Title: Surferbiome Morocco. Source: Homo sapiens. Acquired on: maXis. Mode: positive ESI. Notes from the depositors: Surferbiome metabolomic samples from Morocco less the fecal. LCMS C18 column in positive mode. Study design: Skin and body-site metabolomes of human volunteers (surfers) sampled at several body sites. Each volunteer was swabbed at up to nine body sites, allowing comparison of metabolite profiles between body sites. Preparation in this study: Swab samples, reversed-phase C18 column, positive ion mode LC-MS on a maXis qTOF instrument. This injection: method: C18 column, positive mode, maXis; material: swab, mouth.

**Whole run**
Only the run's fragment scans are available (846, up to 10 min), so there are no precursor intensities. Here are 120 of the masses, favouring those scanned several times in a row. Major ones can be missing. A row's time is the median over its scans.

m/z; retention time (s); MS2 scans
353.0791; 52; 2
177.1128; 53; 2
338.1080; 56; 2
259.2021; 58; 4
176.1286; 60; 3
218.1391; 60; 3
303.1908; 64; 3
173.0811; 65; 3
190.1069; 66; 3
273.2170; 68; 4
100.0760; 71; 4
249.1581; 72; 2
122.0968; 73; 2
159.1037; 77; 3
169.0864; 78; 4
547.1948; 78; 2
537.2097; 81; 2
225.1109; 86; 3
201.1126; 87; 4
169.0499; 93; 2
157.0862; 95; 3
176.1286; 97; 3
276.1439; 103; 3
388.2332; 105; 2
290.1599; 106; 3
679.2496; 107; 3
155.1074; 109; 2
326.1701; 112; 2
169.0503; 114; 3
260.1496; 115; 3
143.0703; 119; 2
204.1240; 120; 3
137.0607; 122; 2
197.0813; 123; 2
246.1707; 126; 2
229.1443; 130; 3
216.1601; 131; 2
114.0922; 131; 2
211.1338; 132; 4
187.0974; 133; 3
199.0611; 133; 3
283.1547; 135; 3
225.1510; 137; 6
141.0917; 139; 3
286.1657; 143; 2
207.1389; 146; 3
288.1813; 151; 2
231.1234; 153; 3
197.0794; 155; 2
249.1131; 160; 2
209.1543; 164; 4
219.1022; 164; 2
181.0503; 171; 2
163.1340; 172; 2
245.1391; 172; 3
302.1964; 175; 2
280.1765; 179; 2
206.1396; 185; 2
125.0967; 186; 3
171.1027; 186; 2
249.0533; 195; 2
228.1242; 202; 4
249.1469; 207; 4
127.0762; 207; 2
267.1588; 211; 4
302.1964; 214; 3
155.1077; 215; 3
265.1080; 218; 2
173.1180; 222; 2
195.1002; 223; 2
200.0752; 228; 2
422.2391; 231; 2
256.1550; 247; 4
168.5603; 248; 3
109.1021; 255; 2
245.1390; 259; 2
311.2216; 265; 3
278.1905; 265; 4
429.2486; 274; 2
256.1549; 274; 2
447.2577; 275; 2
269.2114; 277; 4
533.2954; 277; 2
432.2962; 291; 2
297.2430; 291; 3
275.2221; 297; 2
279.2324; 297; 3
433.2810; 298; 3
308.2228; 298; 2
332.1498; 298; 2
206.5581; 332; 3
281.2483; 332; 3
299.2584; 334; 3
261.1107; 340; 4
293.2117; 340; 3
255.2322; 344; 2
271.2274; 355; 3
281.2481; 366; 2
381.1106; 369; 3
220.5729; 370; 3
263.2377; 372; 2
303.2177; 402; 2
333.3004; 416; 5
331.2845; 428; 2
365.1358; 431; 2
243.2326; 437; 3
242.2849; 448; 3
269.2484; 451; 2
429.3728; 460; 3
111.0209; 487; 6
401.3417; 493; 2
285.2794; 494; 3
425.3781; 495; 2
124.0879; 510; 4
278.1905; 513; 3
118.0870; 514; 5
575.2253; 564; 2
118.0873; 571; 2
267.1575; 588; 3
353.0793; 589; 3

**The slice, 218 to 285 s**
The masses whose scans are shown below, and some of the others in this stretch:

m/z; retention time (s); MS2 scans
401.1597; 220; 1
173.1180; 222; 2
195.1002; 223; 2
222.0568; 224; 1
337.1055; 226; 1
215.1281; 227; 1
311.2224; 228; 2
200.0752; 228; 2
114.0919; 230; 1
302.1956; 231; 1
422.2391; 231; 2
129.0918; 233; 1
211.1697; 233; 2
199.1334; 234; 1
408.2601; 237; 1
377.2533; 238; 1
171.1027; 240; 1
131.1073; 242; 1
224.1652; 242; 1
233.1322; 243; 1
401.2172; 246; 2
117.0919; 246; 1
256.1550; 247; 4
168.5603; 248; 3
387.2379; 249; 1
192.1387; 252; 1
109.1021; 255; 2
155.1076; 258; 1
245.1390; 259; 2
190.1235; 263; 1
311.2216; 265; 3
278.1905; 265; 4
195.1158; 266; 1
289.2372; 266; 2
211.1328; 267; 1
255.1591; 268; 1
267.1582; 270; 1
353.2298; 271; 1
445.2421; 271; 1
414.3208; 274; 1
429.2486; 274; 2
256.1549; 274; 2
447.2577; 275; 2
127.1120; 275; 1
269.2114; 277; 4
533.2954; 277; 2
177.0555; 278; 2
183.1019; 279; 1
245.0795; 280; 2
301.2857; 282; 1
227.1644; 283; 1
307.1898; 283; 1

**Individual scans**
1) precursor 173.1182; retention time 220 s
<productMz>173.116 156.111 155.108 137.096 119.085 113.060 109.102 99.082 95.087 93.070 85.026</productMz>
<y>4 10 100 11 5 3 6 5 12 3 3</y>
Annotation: Ion C9H17O3+, likely [M+H]+ of C9H16O3; structure open.
Candidates for C9H16O3 [M+H]+, with the chance of each:
- 4-oxononanoic acid, CCCCCC(=O)CCC(=O)O, p=0.20
- 6-(2-hydroxybutyl)oxan-2-one, CCC(O)CC1CCCC(=O)O1, p=0.06
- not listed, p=0.74
Peak assignments:
- 155.108 = C9H15O2+
- 137.096 = C9H13O+
- 119.085 = C9H11+
- 109.102 = C8H13+
- 99.082 = C6H11O+
- 95.087 = C7H11+

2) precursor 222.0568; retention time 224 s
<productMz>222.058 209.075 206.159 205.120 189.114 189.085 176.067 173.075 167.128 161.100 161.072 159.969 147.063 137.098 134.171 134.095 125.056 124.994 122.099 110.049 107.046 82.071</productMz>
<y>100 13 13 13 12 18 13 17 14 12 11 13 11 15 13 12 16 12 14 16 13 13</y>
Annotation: Ion formula C9H13NNaO2S+; adduct and structure open. Another ion of the same compound would help confirm this. Some main peaks are unassigned, so the spectrum may be mixed.

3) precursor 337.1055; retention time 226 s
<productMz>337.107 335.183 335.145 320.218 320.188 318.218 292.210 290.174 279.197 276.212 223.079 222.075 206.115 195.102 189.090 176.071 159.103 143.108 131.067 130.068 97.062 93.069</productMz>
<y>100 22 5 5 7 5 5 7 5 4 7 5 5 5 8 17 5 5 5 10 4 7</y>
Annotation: Ion formula C18H18NaO5+; adduct and structure open. Another ion of the same compound would help confirm this.

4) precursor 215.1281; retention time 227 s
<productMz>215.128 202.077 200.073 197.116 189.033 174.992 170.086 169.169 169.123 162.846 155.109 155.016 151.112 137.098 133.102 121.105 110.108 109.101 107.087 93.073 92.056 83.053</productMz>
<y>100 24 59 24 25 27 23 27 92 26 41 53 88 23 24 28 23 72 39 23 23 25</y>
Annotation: Ion formula probably C11H19O4+.

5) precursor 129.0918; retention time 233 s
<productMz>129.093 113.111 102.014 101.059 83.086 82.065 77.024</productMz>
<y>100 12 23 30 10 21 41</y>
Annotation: Ion C7H13O2+, likely [M+H]+ of C7H12O2; structure open.

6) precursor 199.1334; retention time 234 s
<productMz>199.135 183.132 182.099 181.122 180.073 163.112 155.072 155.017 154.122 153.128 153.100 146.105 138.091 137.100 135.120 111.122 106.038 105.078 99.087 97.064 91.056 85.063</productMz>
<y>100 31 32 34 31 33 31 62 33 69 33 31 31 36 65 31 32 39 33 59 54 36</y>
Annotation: Ion formula probably C11H19O3+. Some main peaks are unassigned, so the spectrum may be mixed.

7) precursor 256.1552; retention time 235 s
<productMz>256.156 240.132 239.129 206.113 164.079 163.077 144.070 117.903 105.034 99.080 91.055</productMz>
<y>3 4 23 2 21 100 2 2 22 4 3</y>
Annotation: Ion C13H22NO4+, likely [M+NH4]+ of C13H18O4; structure open. Class: Benzene and substituted derivatives.
Candidates for C13H18O4 [M+NH4]+, with the chance of each:
- 1-(1-hydroxypropan-2-yloxy)propan-2-yl benzoate, CC(CO)OCC(C)OC(=O)c1ccccc1, p=0.13
- 1-(2-hydroxypropoxy)propan-2-yl benzoate, CC(O)COCC(C)OC(=O)c1ccccc1, p=0.10
- 2-(2-hydroxypropoxy)propyl benzoate, CC(O)COC(C)COC(=O)c1ccccc1, p=0.08
- 2-(1-hydroxypropan-2-yloxy)propyl benzoate, CC(CO)OC(C)COC(=O)c1ccccc1, p=0.05
- not listed, p=0.64
Peak assignments:
- 256.156 = C13H22NO4+ (precursor)
- 239.129 = C13H19O4+
- 163.077 = C10H11O2+
- 105.034 = C7H5O+

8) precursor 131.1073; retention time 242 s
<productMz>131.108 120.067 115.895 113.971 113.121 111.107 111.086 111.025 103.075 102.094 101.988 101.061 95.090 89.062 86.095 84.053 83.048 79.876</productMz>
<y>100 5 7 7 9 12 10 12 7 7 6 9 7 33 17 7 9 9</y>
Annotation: Neutral losses: C2H4 to 103.075. Low-mass fragments fit 89.062 C4H9O2+. Often a marker: 89.062 (polyethylene glycol unit); isomers are possible.

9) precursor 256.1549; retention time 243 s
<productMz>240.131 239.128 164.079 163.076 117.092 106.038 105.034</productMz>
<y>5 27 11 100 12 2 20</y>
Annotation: Ion C13H22NO4+, likely [M+NH4]+ of C13H18O4; structure open. Class: Benzene and substituted derivatives.
Candidates for C13H18O4 [M+NH4]+, with the chance of each:
- 1-(2-hydroxypropoxy)propan-2-yl benzoate, CC(O)COCC(C)OC(=O)c1ccccc1, p=0.28
- 1-(1-hydroxypropan-2-yloxy)propan-2-yl benzoate, CC(CO)OCC(C)OC(=O)c1ccccc1, p=0.09
- 2-(2-hydroxypropoxy)propyl benzoate, CC(O)COC(C)COC(=O)c1ccccc1, p=0.07
- 2-(1-hydroxypropan-2-yloxy)propyl benzoate, CC(CO)OC(C)COC(=O)c1ccccc1, p=0.03
- not listed, p=0.53
Peak assignments:
- 239.128 = C13H19O4+
- 163.076 = C10H11O2+
- 117.092 = C6H13O2+
- 105.034 = C7H5O+

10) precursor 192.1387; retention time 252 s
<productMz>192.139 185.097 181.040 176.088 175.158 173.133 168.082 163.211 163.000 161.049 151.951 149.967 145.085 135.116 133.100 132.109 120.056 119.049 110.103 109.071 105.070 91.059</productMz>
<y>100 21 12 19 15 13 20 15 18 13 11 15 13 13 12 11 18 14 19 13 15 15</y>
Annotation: Ion formula probably C12H18NO+. A better scan would help confirm this. Some main peaks are unassigned, so the spectrum may be mixed.

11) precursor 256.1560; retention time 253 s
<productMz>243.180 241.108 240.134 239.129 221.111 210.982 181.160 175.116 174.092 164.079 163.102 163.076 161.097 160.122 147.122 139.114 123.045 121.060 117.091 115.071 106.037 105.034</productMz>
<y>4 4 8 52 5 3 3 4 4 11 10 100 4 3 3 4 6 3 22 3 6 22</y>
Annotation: Ion C13H22NO4+, likely [M+NH4]+ of C13H18O4; structure open. Class: Benzene and substituted derivatives.
Peak assignments:
- 239.129 = C13H19O4+
- 163.076 = C10H11O2+
- 139.114 = C9H15O+
- 123.045 = C7H7O2+
- 117.091 = C6H13O2+
- 105.034 = C7H5O+

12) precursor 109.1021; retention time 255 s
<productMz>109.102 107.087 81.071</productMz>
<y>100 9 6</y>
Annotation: Ion formula probably C8H13+. May be an in-source fragment.

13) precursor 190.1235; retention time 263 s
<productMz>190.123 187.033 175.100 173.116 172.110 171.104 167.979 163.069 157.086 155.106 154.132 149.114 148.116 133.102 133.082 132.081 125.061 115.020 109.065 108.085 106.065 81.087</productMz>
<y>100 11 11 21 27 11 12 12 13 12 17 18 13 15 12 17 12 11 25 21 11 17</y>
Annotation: Ion formula probably C12H16NO+.

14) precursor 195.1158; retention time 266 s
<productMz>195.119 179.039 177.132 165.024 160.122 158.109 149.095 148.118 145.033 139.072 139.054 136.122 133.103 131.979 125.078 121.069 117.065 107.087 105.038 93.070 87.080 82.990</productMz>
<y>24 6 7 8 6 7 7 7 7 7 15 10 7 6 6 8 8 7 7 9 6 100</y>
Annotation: Ion formula probably C8H20O3P+. Class: Organic phosphonic acids and derivatives.
Peak assignments:
- 139.054 = C4H12O3P+
- 107.087 = C8H11+
- 93.070 = C7H9+
- 82.990 = H4O3P+

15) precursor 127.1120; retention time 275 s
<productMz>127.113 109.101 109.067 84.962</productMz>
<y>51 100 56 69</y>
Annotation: Ion C8H15O+, likely [M+H]+ of C8H14O; structure open.

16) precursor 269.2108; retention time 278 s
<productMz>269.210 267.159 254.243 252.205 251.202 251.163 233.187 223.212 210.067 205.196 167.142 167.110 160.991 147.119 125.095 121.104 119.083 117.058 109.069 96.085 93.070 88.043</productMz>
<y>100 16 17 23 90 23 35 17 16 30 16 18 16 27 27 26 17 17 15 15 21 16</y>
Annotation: Neutral losses: H2O to 251.202, CH2O2 + H2O to 205.196.

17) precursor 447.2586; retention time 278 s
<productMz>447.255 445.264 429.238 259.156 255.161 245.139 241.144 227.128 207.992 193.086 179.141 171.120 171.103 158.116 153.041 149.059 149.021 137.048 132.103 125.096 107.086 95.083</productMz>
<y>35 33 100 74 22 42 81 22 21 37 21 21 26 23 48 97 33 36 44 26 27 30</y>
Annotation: Ion formula probably C22H39O9+. A better scan would help confirm this.

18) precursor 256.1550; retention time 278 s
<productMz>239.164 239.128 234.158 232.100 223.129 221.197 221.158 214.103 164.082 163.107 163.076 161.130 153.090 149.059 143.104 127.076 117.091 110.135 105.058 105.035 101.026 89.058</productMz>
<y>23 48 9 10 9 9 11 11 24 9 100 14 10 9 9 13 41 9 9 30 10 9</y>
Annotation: Ion formula probably C13H22NO4+.
Peak assignments:
- 239.128 = C13H19O4+
- 163.076 = C10H11O2+
- 127.076 = C7H11O2+
- 117.091 = C6H13O2+
- 105.035 = C7H5O+

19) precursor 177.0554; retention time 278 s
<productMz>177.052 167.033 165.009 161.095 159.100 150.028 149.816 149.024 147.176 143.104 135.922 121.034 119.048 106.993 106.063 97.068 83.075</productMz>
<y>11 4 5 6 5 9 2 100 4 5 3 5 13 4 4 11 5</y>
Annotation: Ion formula C10H9O3+; adduct and structure open. A better scan would help confirm this.
Candidates for C10H10O4 [M+H-H2O]+, with the chance of each:
- Monoethyl phthalate, CCOC(=O)c1ccccc1C(=O)O, p=0.32
- not listed, p=0.68
Peak assignments:
- 149.024 = C8H5O3+

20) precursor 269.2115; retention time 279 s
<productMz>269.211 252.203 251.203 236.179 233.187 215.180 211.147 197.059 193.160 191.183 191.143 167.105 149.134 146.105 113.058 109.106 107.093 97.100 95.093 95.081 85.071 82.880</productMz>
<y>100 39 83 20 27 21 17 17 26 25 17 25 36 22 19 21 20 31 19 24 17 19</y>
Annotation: Ion formula probably C16H29O3+. Some main peaks are unassigned, so the spectrum may be mixed.

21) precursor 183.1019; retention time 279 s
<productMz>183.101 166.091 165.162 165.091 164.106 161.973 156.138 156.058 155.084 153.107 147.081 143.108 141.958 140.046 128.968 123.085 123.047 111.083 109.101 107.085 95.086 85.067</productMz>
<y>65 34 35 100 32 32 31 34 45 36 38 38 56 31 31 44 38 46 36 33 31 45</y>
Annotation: Ion formula probably C10H15O3+. Some main peaks are unassigned, so the spectrum may be mixed.

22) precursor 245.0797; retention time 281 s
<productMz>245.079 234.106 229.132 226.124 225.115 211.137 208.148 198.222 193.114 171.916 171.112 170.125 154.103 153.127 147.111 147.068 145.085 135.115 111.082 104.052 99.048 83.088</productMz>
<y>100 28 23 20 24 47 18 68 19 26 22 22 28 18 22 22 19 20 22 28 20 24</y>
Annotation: Ion formula C12H14NaO4+; adduct and structure open. Another ion of the same compound would help confirm this. Some main peaks are unassigned, so the spectrum may be mixed.

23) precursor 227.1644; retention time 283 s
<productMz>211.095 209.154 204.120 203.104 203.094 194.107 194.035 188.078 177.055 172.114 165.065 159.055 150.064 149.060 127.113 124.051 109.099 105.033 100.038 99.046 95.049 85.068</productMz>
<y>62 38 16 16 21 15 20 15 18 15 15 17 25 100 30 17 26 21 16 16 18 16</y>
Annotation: Ion formula probably C13H23O3+. A better scan would help confirm this. Some main peaks are unassigned, so the spectrum may be mixed.

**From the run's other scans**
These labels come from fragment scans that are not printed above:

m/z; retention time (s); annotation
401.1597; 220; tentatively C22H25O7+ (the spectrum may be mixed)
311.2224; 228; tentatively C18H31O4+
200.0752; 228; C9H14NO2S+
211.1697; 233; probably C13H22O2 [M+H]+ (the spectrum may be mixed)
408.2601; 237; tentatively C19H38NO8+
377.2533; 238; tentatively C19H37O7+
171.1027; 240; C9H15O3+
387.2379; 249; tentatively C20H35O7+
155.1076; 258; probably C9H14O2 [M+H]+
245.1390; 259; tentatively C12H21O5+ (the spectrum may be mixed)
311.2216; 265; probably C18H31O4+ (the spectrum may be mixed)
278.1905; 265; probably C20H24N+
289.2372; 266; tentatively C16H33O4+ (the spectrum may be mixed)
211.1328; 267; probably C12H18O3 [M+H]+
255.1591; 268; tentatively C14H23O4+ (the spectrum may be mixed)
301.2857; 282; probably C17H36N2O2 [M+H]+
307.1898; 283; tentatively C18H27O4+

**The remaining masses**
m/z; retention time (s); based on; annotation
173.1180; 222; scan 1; probably C9H16O3 [M+H]+
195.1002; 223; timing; probably [M+Na]+ of the molecule that gives 173.1180 (C9H16O3)
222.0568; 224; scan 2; probably C9H13NNaO2S+ (the spectrum may be mixed)
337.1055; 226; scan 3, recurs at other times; probably C18H18NaO5+ (perhaps background, or a peak's tail)
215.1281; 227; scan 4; tentatively C11H19O4+
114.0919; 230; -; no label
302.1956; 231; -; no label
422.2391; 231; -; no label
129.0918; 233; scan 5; probably C7H12O2 [M+H]+
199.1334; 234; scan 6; tentatively C11H19O3+ (the spectrum may be mixed)
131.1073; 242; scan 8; no label
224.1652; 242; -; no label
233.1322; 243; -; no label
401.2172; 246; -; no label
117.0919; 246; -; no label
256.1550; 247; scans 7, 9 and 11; probably C13H18O4 [M+NH4]+
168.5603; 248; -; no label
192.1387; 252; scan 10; tentatively C12H18NO+ (the spectrum may be mixed)
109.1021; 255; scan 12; tentatively C8H13+
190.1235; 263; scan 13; tentatively C12H16NO+
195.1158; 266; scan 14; tentatively C8H20O3P+
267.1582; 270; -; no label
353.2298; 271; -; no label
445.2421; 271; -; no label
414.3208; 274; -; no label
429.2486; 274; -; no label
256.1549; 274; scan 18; tentatively C13H22NO4+
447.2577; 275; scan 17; tentatively C22H39O9+
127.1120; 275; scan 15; probably C8H14O [M+H]+
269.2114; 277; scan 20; tentatively C16H29O3+ (the spectrum may be mixed)
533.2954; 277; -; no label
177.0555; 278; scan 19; probably C10H9O3+
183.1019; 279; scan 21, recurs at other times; tentatively C10H15O3+ (the spectrum may be mixed) (perhaps background, or a peak's tail)
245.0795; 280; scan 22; probably C12H14NaO4+ (the spectrum may be mixed)
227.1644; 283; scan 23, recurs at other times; tentatively C13H23O3+ (the spectrum may be mixed) (perhaps background, or a peak's tail)

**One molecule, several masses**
- At 222 s, 2 masses probably come from one molecule, C9H16O3: 173.1180 [M+H]+ and 195.1002 [M+Na]+.